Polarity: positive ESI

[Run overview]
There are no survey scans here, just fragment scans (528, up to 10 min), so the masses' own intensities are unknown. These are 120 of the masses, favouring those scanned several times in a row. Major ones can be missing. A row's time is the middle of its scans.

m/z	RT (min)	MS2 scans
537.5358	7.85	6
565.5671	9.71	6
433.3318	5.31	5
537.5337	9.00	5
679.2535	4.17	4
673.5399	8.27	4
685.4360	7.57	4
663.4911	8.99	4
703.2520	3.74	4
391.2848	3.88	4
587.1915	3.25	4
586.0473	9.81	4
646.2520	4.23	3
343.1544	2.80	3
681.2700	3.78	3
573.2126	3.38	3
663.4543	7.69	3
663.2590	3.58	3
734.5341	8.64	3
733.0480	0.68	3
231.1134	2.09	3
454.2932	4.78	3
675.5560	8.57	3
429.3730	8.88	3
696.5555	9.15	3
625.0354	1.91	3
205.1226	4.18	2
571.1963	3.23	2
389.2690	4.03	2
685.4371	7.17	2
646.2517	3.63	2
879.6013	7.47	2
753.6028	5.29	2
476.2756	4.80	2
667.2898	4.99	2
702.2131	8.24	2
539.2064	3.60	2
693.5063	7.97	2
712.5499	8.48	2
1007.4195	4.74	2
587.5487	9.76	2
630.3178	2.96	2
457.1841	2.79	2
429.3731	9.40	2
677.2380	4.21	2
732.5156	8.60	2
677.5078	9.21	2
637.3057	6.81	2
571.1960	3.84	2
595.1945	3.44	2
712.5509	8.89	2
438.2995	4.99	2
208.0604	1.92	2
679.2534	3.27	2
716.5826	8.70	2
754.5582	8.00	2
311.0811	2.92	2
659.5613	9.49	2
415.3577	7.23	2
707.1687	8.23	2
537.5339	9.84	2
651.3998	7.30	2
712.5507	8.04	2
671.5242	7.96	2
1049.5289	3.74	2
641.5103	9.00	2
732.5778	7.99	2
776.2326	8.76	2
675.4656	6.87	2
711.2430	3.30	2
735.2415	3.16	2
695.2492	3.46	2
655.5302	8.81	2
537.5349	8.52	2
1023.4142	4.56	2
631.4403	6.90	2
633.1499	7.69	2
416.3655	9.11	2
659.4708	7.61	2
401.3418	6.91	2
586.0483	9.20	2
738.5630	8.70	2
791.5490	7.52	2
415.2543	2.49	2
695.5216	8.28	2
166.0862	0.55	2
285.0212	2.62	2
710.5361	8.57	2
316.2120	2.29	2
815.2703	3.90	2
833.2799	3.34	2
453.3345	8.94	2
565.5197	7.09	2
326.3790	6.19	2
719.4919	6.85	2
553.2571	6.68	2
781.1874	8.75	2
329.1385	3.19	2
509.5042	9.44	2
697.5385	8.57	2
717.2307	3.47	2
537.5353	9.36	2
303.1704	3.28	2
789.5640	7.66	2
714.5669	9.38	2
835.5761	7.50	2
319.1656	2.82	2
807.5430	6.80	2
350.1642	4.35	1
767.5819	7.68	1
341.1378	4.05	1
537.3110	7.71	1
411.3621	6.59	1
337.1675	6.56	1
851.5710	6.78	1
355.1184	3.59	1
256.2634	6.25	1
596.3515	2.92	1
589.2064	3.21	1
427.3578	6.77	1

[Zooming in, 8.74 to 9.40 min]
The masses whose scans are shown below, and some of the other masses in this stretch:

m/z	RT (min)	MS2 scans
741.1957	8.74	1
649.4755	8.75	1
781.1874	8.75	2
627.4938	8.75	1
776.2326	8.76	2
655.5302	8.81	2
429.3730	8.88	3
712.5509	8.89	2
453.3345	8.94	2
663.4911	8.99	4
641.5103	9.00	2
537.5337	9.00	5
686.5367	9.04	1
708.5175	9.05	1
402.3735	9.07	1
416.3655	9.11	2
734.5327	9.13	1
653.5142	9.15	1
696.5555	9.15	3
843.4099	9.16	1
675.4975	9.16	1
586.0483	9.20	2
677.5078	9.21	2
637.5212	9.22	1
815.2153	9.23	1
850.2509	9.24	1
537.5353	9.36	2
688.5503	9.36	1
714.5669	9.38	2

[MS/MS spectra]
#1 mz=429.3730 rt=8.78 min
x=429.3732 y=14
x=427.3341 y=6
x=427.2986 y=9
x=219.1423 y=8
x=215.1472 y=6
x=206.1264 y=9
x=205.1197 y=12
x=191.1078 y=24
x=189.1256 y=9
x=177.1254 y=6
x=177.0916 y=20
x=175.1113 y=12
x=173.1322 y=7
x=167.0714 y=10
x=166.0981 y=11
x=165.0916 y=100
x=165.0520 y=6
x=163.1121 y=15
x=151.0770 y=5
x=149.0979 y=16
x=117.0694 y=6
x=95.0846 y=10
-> Ion formula C29H49O2+; adduct and structure open. Class: Prenol lipids. A better scan would help confirm this.
Peak assignments:
  117.0694: C9H9+
  163.1121: C11H15O+
  165.0916: C10H13O2+
  166.0981: C10H14O2+•
  173.1322: C13H17+
  175.1113: C12H15O+
  177.0916: C11H13O2+
  191.1078: C12H15O2+
  429.3732: C29H49O2+ precursor

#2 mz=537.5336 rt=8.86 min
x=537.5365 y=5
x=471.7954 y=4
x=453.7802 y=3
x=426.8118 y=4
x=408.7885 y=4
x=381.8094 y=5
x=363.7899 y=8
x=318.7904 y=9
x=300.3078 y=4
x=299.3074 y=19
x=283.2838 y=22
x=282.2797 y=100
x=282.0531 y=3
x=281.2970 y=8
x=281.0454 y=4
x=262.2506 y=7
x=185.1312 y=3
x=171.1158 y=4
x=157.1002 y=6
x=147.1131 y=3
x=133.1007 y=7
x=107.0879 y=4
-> Ion C34H69N2O2+, likely [M+H]+ of C34H68N2O2; structure open. A better scan would help confirm this.
Peak assignments:
  133.1007: C10H13+
  282.2797: C18H36NO+
  537.5365: C34H69N2O2+ precursor
Chance of each structure for C34H68N2O2 [M+H]+:
  25% N-[2-(hexadecanoylamino)ethyl]hexadecanamide, CCCCCCCCCCCCCCCC(=O)NCCNC(=O)CCCCCCCCCCCCCCC
  3% 2-hexyl-N-[2-(2-hexyldecanoylamino)ethyl]decanamide, CCCCCCCCC(CCCCCC)C(=O)NCCNC(=O)C(CCCCCC)CCCCCCCC
  72% other

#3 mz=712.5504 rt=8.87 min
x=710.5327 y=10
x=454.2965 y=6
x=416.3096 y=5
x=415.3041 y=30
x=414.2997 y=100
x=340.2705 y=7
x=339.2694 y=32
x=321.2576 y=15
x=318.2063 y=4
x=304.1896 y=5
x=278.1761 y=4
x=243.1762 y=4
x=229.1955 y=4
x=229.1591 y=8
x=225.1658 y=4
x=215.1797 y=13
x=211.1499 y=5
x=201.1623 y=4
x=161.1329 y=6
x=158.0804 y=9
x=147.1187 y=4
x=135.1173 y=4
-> Tentatively CCCCCC=CCC=CCCCCCCCC(=O)OC1CCC2(C)C(CCC3C2CC(O)C2(C)C(C(C)CCC(=O)NCC(=O)O)CCC32)C1 or a related isomer (C44H73NO6, [M+H]+). Class: Steroids and steroid derivatives.
Peak assignments:
  135.1173: C10H15+
  158.0804: C7H12NO3+
  161.1329: C12H17+
  215.1797: C16H23+
  229.1591: C16H21O+
  229.1955: C17H25+
  321.2576: C24H33+
  339.2694: C24H35O+
  414.2997: C26H40NO3+
  454.2965: C28H40NO4+

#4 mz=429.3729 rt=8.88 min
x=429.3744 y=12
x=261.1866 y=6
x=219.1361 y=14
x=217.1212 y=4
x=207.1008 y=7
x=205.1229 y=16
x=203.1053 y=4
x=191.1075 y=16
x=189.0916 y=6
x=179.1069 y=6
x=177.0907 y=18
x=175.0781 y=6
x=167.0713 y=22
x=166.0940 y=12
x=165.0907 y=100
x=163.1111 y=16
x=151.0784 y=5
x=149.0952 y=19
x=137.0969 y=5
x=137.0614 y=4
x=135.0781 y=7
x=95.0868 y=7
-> Ion formula C29H49O2+; adduct and structure open. A better scan would help confirm this.
Peak assignments:
  137.0969: C9H13O+
  163.1111: C11H15O+
  165.0907: C10H13O2+
  177.0907: C11H13O2+
  179.1069: C11H15O2+
  189.0916: C12H13O2+
  191.1075: C12H15O2+
  205.1229: C13H17O2+
  429.3744: C29H49O2+ precursor

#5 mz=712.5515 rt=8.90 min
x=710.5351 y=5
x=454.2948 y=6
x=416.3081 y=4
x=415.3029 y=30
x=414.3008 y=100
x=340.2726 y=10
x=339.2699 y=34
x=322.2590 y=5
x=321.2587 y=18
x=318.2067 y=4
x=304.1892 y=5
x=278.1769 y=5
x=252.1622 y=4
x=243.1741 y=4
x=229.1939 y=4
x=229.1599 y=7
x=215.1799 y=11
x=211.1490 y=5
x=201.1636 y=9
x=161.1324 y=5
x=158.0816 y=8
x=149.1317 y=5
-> Tentatively CCCCCC=CCC=CCCCCCCCC(=O)OC1CCC2(C)C(CCC3C2CC(O)C2(C)C(C(C)CCC(=O)NCC(=O)O)CCC32)C1 or a related isomer (C44H73NO6, [M+H]+). Class: Steroids and steroid derivatives.
Peak assignments:
  158.0816: C7H12NO3+
  161.1324: C12H17+
  201.1636: C15H21+
  211.1490: C16H19+
  215.1799: C16H23+
  229.1599: C16H21O+
  243.1741: C17H23O+
  318.2067: C19H28NO3+
  321.2587: C24H33+
  322.2590: C16H36NO5+
  339.2699: C24H35O+
  414.3008: C26H40NO3+
  454.2948: C28H40NO4+

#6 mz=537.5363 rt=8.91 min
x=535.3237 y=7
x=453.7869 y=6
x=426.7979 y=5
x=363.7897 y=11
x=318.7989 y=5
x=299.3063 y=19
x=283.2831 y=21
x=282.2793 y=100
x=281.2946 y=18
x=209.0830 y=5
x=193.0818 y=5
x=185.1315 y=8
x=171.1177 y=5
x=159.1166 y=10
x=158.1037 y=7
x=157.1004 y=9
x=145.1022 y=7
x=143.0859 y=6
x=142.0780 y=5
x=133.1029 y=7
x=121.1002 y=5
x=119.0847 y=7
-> Ion C34H69N2O2+, likely [M+H]+ of C34H68N2O2; structure open. Class: Fatty Acyls.
Peak assignments:
  119.0847: C9H11+
  143.0859: C11H11+
  145.1022: C11H13+
  159.1166: C12H15+
  171.1177: C13H15+
  281.2946: C18H37N2+
  282.2793: C18H36NO+
  299.3063: C18H39N2O+
Chance of each structure for C34H68N2O2 [M+H]+:
  39% N-[2-(hexadecanoylamino)ethyl]hexadecanamide, CCCCCCCCCCCCCCCC(=O)NCCNC(=O)CCCCCCCCCCCCCCC
  6% 2-hexyl-N-[2-(2-hexyldecanoylamino)ethyl]decanamide, CCCCCCCCC(CCCCCC)C(=O)NCCNC(=O)C(CCCCCC)CCCCCCCC
  55% other

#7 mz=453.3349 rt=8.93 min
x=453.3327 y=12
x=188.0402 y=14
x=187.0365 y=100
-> Best ion formula, uncertain: C28H46NaO3+.
Peak assignments:
  187.0365: C9H8NaO3+
  453.3327: C28H46NaO3+ precursor
Chance of each structure for C28H46O3 [M+Na]+:
  11% Cc1c(O)cc2c(c1C=O)OC(C)(CCCC(C)CCCC(C)CCCC(C)C)CC2
  10% Cc1cc(O)c(C=O)c2c1OC(C)(CCCC(C)CCCC(C)CCCC(C)C)CC2
  6% CC(=O)c1c(O)ccc2c1OC(C)(CCCC(C)CCCC(C)CCCC(C)C)CC2
  4% CC(=O)c1cc2c(cc1O)OC(C)(CCCC(C)CCCC(C)CCCC(C)C)CC2
  69% other

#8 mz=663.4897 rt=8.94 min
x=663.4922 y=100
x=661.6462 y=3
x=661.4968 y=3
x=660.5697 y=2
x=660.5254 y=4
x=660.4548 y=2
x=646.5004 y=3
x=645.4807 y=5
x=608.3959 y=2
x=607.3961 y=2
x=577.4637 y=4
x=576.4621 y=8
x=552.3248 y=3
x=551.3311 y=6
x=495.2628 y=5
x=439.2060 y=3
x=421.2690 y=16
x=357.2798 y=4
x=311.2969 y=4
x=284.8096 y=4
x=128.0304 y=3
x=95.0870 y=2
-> Ion C36H68N2NaO7+, likely [M+Na]+ of C36H68N2O7; structure open.

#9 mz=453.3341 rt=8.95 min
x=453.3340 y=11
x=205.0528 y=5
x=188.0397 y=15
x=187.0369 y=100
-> Best ion formula, uncertain: C28H46NaO3+.
Peak assignments:
  187.0369: C9H8NaO3+
  453.3340: C28H46NaO3+ precursor
Chance of each structure for C28H46O3 [M+Na]+:
  11% Cc1c(O)cc2c(c1C=O)OC(C)(CCCC(C)CCCC(C)CCCC(C)C)CC2
  10% Cc1cc(O)c(C=O)c2c1OC(C)(CCCC(C)CCCC(C)CCCC(C)C)CC2
  6% CC(=O)c1c(O)ccc2c1OC(C)(CCCC(C)CCCC(C)CCCC(C)C)CC2
  4% CC(=O)c1cc2c(cc1O)OC(C)(CCCC(C)CCCC(C)CCCC(C)C)CC2
  69% other

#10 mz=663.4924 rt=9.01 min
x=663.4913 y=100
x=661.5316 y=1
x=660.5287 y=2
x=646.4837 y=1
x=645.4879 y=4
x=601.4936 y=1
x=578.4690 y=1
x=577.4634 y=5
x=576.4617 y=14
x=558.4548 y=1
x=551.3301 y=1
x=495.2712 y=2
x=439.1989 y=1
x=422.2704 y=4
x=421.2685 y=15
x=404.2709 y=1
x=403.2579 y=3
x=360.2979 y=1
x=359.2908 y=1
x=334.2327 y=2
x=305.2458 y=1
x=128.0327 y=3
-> Tentatively Topostin D (D640), CCCCCCCCCCCCCC(CC(=O)NCC(=O)NC(CO)C(=O)O)OC(=O)CCCCCCCCCCCC(C)C or a related isomer (C36H68N2O7, [M+Na]+). Class: Carboxylic acids and derivatives.
Peak assignments:
  128.0327: C3H7NNaO3+
  305.2458: C18H34NaO2+
  359.2908: C19H39N2O4+
  403.2579: C21H36N2NaO4+
  421.2685: C21H38N2NaO5+
  601.4936: C35H66N2NaO4+ loss of CH2O3
  663.4913: C36H68N2NaO7+ precursor

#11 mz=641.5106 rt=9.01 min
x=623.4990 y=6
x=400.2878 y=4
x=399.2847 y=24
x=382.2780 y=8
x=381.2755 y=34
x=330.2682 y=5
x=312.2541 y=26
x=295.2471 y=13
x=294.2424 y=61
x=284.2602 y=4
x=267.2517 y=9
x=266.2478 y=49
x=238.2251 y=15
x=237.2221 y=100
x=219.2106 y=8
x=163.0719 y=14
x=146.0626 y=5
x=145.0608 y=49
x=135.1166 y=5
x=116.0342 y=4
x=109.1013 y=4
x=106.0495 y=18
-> Comes out with scan 10, and the two masses fit one molecule, C36H68N2O7, as [M+Na]+ there and [M+H]+ here. The ion is then C36H69N2O7+.
Peak assignments:
  106.0495: C3H8NO3+
  135.1166: C10H15+
  145.0608: C5H9N2O3+
  163.0719: C5H11N2O4+
  219.2106: C16H27+
  237.2221: C16H29O+
  266.2478: C17H32NO+
  294.2424: C18H32NO2+
  312.2541: C18H34NO3+
  381.2755: C21H37N2O4+
  399.2847: C21H39N2O5+
  623.4990: C36H67N2O6+ loss of H2O
Chance of each structure for C36H68N2O7 [M+H]+:
  21% Topostin D (D640), CCCCCCCCCCCCCC(CC(=O)NCC(=O)NC(CO)C(=O)O)OC(=O)CCCCCCCCCCCC(C)C
  20% CC(C)CCCCCCCCCCCC(=O)OC(CCCCCCCCCCC(C)C)CC(=O)NCC(=O)NC(CO)C(=O)O
  13% NAGlySer 15:0/16:0, CCCCCCCCCCCCCCC(=O)OC(CCCCCCCC)CCCCCCC(=O)NCC(=O)NC(CO)C(=O)O
  46% other

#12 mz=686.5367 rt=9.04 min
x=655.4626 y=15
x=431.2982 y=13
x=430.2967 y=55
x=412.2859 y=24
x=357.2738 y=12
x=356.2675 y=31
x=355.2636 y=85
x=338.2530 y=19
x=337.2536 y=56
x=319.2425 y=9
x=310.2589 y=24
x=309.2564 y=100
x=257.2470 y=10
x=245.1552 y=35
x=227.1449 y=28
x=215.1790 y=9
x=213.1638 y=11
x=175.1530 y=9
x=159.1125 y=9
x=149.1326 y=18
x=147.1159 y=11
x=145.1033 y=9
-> Ion C42H72NO6+, likely [M+H]+ of C42H71NO6; structure open.

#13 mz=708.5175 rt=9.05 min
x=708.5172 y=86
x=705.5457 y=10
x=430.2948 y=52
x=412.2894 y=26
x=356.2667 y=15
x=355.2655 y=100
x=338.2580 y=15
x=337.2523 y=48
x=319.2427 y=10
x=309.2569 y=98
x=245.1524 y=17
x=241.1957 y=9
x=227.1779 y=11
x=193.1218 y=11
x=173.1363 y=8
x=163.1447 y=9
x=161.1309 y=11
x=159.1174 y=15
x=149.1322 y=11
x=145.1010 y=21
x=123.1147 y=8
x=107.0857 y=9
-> Appears at about the same time as scan 12, and together they fit one molecule, C42H71NO6, as [M+H]+ there and [M+Na]+ here. The ion is then C42H71NNaO6+.

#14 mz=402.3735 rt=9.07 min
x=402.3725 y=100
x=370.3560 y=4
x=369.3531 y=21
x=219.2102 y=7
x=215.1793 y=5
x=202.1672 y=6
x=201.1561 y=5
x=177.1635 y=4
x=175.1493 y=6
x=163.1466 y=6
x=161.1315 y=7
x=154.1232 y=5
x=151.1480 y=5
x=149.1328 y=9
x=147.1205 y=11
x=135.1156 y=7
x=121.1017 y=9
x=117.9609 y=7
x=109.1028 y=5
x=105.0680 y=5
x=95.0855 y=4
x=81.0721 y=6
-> Ion C27H48NO+, likely [M+H]+ of C27H47NO; structure open.

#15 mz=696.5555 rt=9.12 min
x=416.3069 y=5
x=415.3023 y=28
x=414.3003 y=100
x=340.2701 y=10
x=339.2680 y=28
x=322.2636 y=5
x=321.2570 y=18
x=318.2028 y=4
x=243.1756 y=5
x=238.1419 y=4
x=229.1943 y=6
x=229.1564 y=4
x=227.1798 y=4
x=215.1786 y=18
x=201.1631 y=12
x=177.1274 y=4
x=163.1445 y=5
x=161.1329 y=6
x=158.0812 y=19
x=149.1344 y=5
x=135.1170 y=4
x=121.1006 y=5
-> Best ion formula, uncertain: C44H74NO5+.
Peak assignments:
  121.1006: C9H13+
  158.0812: C7H12NO3+
  161.1329: C12H17+
  243.1756: C17H23O+
  339.2680: C24H35O+
  414.3003: C26H40NO3+

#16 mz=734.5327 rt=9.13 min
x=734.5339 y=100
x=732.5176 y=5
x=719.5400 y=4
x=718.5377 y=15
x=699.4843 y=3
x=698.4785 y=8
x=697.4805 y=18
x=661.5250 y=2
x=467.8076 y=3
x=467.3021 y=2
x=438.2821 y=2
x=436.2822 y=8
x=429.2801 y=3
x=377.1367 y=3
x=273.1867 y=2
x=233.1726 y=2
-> Best ion formula, uncertain: C44H73NNaO6+. A better scan would help confirm this.

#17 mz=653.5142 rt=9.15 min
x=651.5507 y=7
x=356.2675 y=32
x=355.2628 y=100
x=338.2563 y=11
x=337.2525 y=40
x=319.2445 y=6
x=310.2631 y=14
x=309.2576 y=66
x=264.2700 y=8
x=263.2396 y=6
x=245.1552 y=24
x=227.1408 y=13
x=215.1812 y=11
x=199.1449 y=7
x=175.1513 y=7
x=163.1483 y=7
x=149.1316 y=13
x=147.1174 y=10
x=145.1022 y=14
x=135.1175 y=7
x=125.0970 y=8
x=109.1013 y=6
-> By mass alone: 163.1483 C12H19+, 147.1174 C11H15+, 135.1175 C10H15+, 109.1013 C8H13+. No formula scored well. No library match.

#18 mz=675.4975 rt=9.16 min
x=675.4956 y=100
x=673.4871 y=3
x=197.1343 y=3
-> Best ion formula, uncertain: C42H68NaO5+. This ion alone may not settle the call.

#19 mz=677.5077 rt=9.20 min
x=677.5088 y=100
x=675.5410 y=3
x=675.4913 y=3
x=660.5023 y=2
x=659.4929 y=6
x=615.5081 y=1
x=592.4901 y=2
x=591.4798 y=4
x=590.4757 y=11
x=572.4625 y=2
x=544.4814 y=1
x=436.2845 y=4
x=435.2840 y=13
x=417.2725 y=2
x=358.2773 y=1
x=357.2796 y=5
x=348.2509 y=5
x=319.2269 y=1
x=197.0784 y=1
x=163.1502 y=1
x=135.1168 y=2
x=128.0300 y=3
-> Ion C37H70N2NaO7+, likely [M+Na]+ of C37H70N2O7; structure open. Class: Carboxylic acids and derivatives.
Peak assignments:
  135.1168: C10H15+
  197.0784: C8H14NaO4+
  319.2269: C20H31O3+
  348.2509: C19H35NNaO3+
  357.2796: C24H37O2+
  417.2725: C22H38N2NaO4+
  435.2840: C22H40N2NaO5+
  590.4757: C34H65NNaO5+ loss of C3H5NO2
  592.4901: C34H67NNaO5+ loss of C3H3NO2
  615.5081: C36H68N2NaO4+ loss of CH2O3
  677.5088: C37H70N2NaO7+ precursor
Chance of each structure for C37H70N2O7 [M+Na]+:
  48% CC(C)CCCCCCCCCCCC(=O)OC(CCCCCCCCCCCC(C)C)CC(=O)NCC(=O)NC(CO)C(=O)O
  7% NAGlySer 15:0/17:0, CCCCCCCCCCCCCCC(=O)OC(CCCCCCCC)CCCCCCCC(=O)NCC(=O)NC(CO)C(=O)O
  5% CCCC(C)CCCCCCCCCC(CC(=O)NCC(=O)NC(CO)C(=O)O)OC(=O)CCCCCCCCCCCC(C)C
  40% other

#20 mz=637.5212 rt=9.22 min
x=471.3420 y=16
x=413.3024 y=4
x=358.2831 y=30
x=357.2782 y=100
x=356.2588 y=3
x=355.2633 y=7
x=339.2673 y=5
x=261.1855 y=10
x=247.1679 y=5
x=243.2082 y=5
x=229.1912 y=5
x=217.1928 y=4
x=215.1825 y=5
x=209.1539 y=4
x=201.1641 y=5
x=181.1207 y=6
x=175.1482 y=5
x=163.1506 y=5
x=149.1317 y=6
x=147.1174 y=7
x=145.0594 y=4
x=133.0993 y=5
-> Likely CCCCCC=CCC=CCCCCCCCC(=O)OC1CCC2(C)C(CCC3C2CC(O)C2(C)C(C(C)CCC(=O)O)CCC32)C1 or a close isomer (C42H70O5, [M+H-H2O]+). A better scan would help confirm this.
Peak assignments:
  147.1174: C11H15+
  149.1317: C11H17+
  175.1482: C13H19+
  201.1641: C15H21+
  261.1855: C17H25O2+
  355.2633: C24H35O2+
  357.2782: C24H37O2+
Chance of each structure for C42H70O5 [M+H-H2O]+:
  29% CCCCCC=CCC=CCCCCCCCC(=O)OC1CCC2(C)C(CCC3C2CC(O)C2(C)C(C(C)CCC(=O)O)CCC32)C1
  6% CCCCCC=CCC=CCCCCCCCC(=O)OC1CCC2(C)C(C1)CC(O)C1C2CCC2(C)C(C(C)CCC(=O)O)CCC12 (in silico)
  65% other

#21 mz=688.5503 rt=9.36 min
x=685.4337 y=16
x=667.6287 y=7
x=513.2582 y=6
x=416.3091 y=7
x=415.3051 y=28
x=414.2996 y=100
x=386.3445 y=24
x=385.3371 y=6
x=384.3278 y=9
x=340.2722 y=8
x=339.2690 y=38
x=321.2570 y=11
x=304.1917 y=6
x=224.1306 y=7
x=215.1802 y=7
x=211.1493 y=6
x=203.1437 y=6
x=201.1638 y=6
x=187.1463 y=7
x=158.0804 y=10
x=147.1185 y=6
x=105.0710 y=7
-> Tentatively CCCCCCCCCCCCCCCC(=O)OC1CCC2(C)C(CCC3C2CC(O)C2(C)C(C(C)CCC(=O)NCC(=O)O)CCC32)C1 or a related isomer (C42H73NO6, [M+H]+). Class: Steroids and steroid derivatives.
Peak assignments:
  158.0804: C7H12NO3+
  201.1638: C15H21+
  203.1437: C14H19O+
  211.1493: C16H19+
  215.1802: C16H23+
  304.1917: C18H26NO3+
  321.2570: C24H33+
  339.2690: C24H35O+
  384.3278: C26H42NO+
  414.2996: C26H40NO3+
Chance of each structure for C42H73NO6 [M+H]+:
  40% CCCCCCCCCCCCCCCC(=O)OC1CCC2(C)C(CCC3C2CC(O)C2(C)C(C(C)CCC(=O)NCC(=O)O)CCC32)C1
  60% other

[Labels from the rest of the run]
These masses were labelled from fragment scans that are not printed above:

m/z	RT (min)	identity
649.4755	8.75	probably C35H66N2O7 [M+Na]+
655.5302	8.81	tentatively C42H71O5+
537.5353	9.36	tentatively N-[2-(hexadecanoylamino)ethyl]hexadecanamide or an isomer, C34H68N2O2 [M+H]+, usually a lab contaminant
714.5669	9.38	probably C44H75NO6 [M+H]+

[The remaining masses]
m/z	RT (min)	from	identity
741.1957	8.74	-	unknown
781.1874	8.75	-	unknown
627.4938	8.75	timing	probably [M+H]+ of the molecule that gives 649.4755 (C35H66N2O7)
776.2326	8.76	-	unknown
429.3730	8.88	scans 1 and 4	probably C29H49O2+
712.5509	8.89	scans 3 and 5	tentatively CCCCCC=CCC=CCCCCCCCC(=O)OC1CCC2(C)C(CCC3C2CC(O)C2(C)C(C(C)CCC(=O)NCC(=O)O)CCC32)C1 or an isomer, C44H73NO6 [M+H]+
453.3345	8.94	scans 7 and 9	tentatively C28H46NaO3+
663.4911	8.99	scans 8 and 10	tentatively Topostin D (D640) or an isomer, C36H68N2O7 [M+Na]+
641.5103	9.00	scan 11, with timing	probably [M+H]+ of the molecule that gives 663.4911 (tentatively Topostin D (D640) or an isomer)
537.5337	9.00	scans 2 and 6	probably C34H68N2O2 [M+H]+
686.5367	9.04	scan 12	probably C42H71NO6 [M+H]+
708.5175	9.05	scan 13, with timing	probably [M+Na]+ of the molecule that gives 686.5367 (C42H71NO6)
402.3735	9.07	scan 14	probably C27H47NO [M+H]+
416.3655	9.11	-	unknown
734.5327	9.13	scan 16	tentatively C44H73NNaO6+
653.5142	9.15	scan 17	unknown
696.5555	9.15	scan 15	tentatively C44H74NO5+
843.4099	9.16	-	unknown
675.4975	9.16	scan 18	tentatively C42H68NaO5+
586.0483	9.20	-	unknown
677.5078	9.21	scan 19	probably C37H70N2O7 [M+Na]+
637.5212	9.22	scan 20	likely CCCCCC=CCC=CCCCCCCCC(=O)OC1CCC2(C)C(CCC3C2CC(O)C2(C)C(C(C)CCC(=O)O)CCC32)C1 or an isomer, C42H70O5 [M+H-H2O]+
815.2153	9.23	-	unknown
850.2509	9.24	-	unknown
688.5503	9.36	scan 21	tentatively CCCCCCCCCCCCCCCC(=O)OC1CCC2(C)C(CCC3C2CC(O)C2(C)C(C(C)CCC(=O)NCC(=O)O)CCC32)C1 or an isomer, C42H73NO6 [M+H]+

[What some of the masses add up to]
- At 8.75 min, 2 masses probably come from one molecule, C35H66N2O7: 649.4755 [M+Na]+ and 627.4938 [M+H]+.
- At 8.99 min, 2 masses probably come from one molecule, tentatively Topostin D (D640) or an isomer (C36H68N2O7): 663.4911 [M+Na]+ and 641.5103 [M+H]+.
- At 9.04 min, 2 masses probably come from one molecule, C42H71NO6: 686.5367 [M+H]+ and 708.5175 [M+Na]+.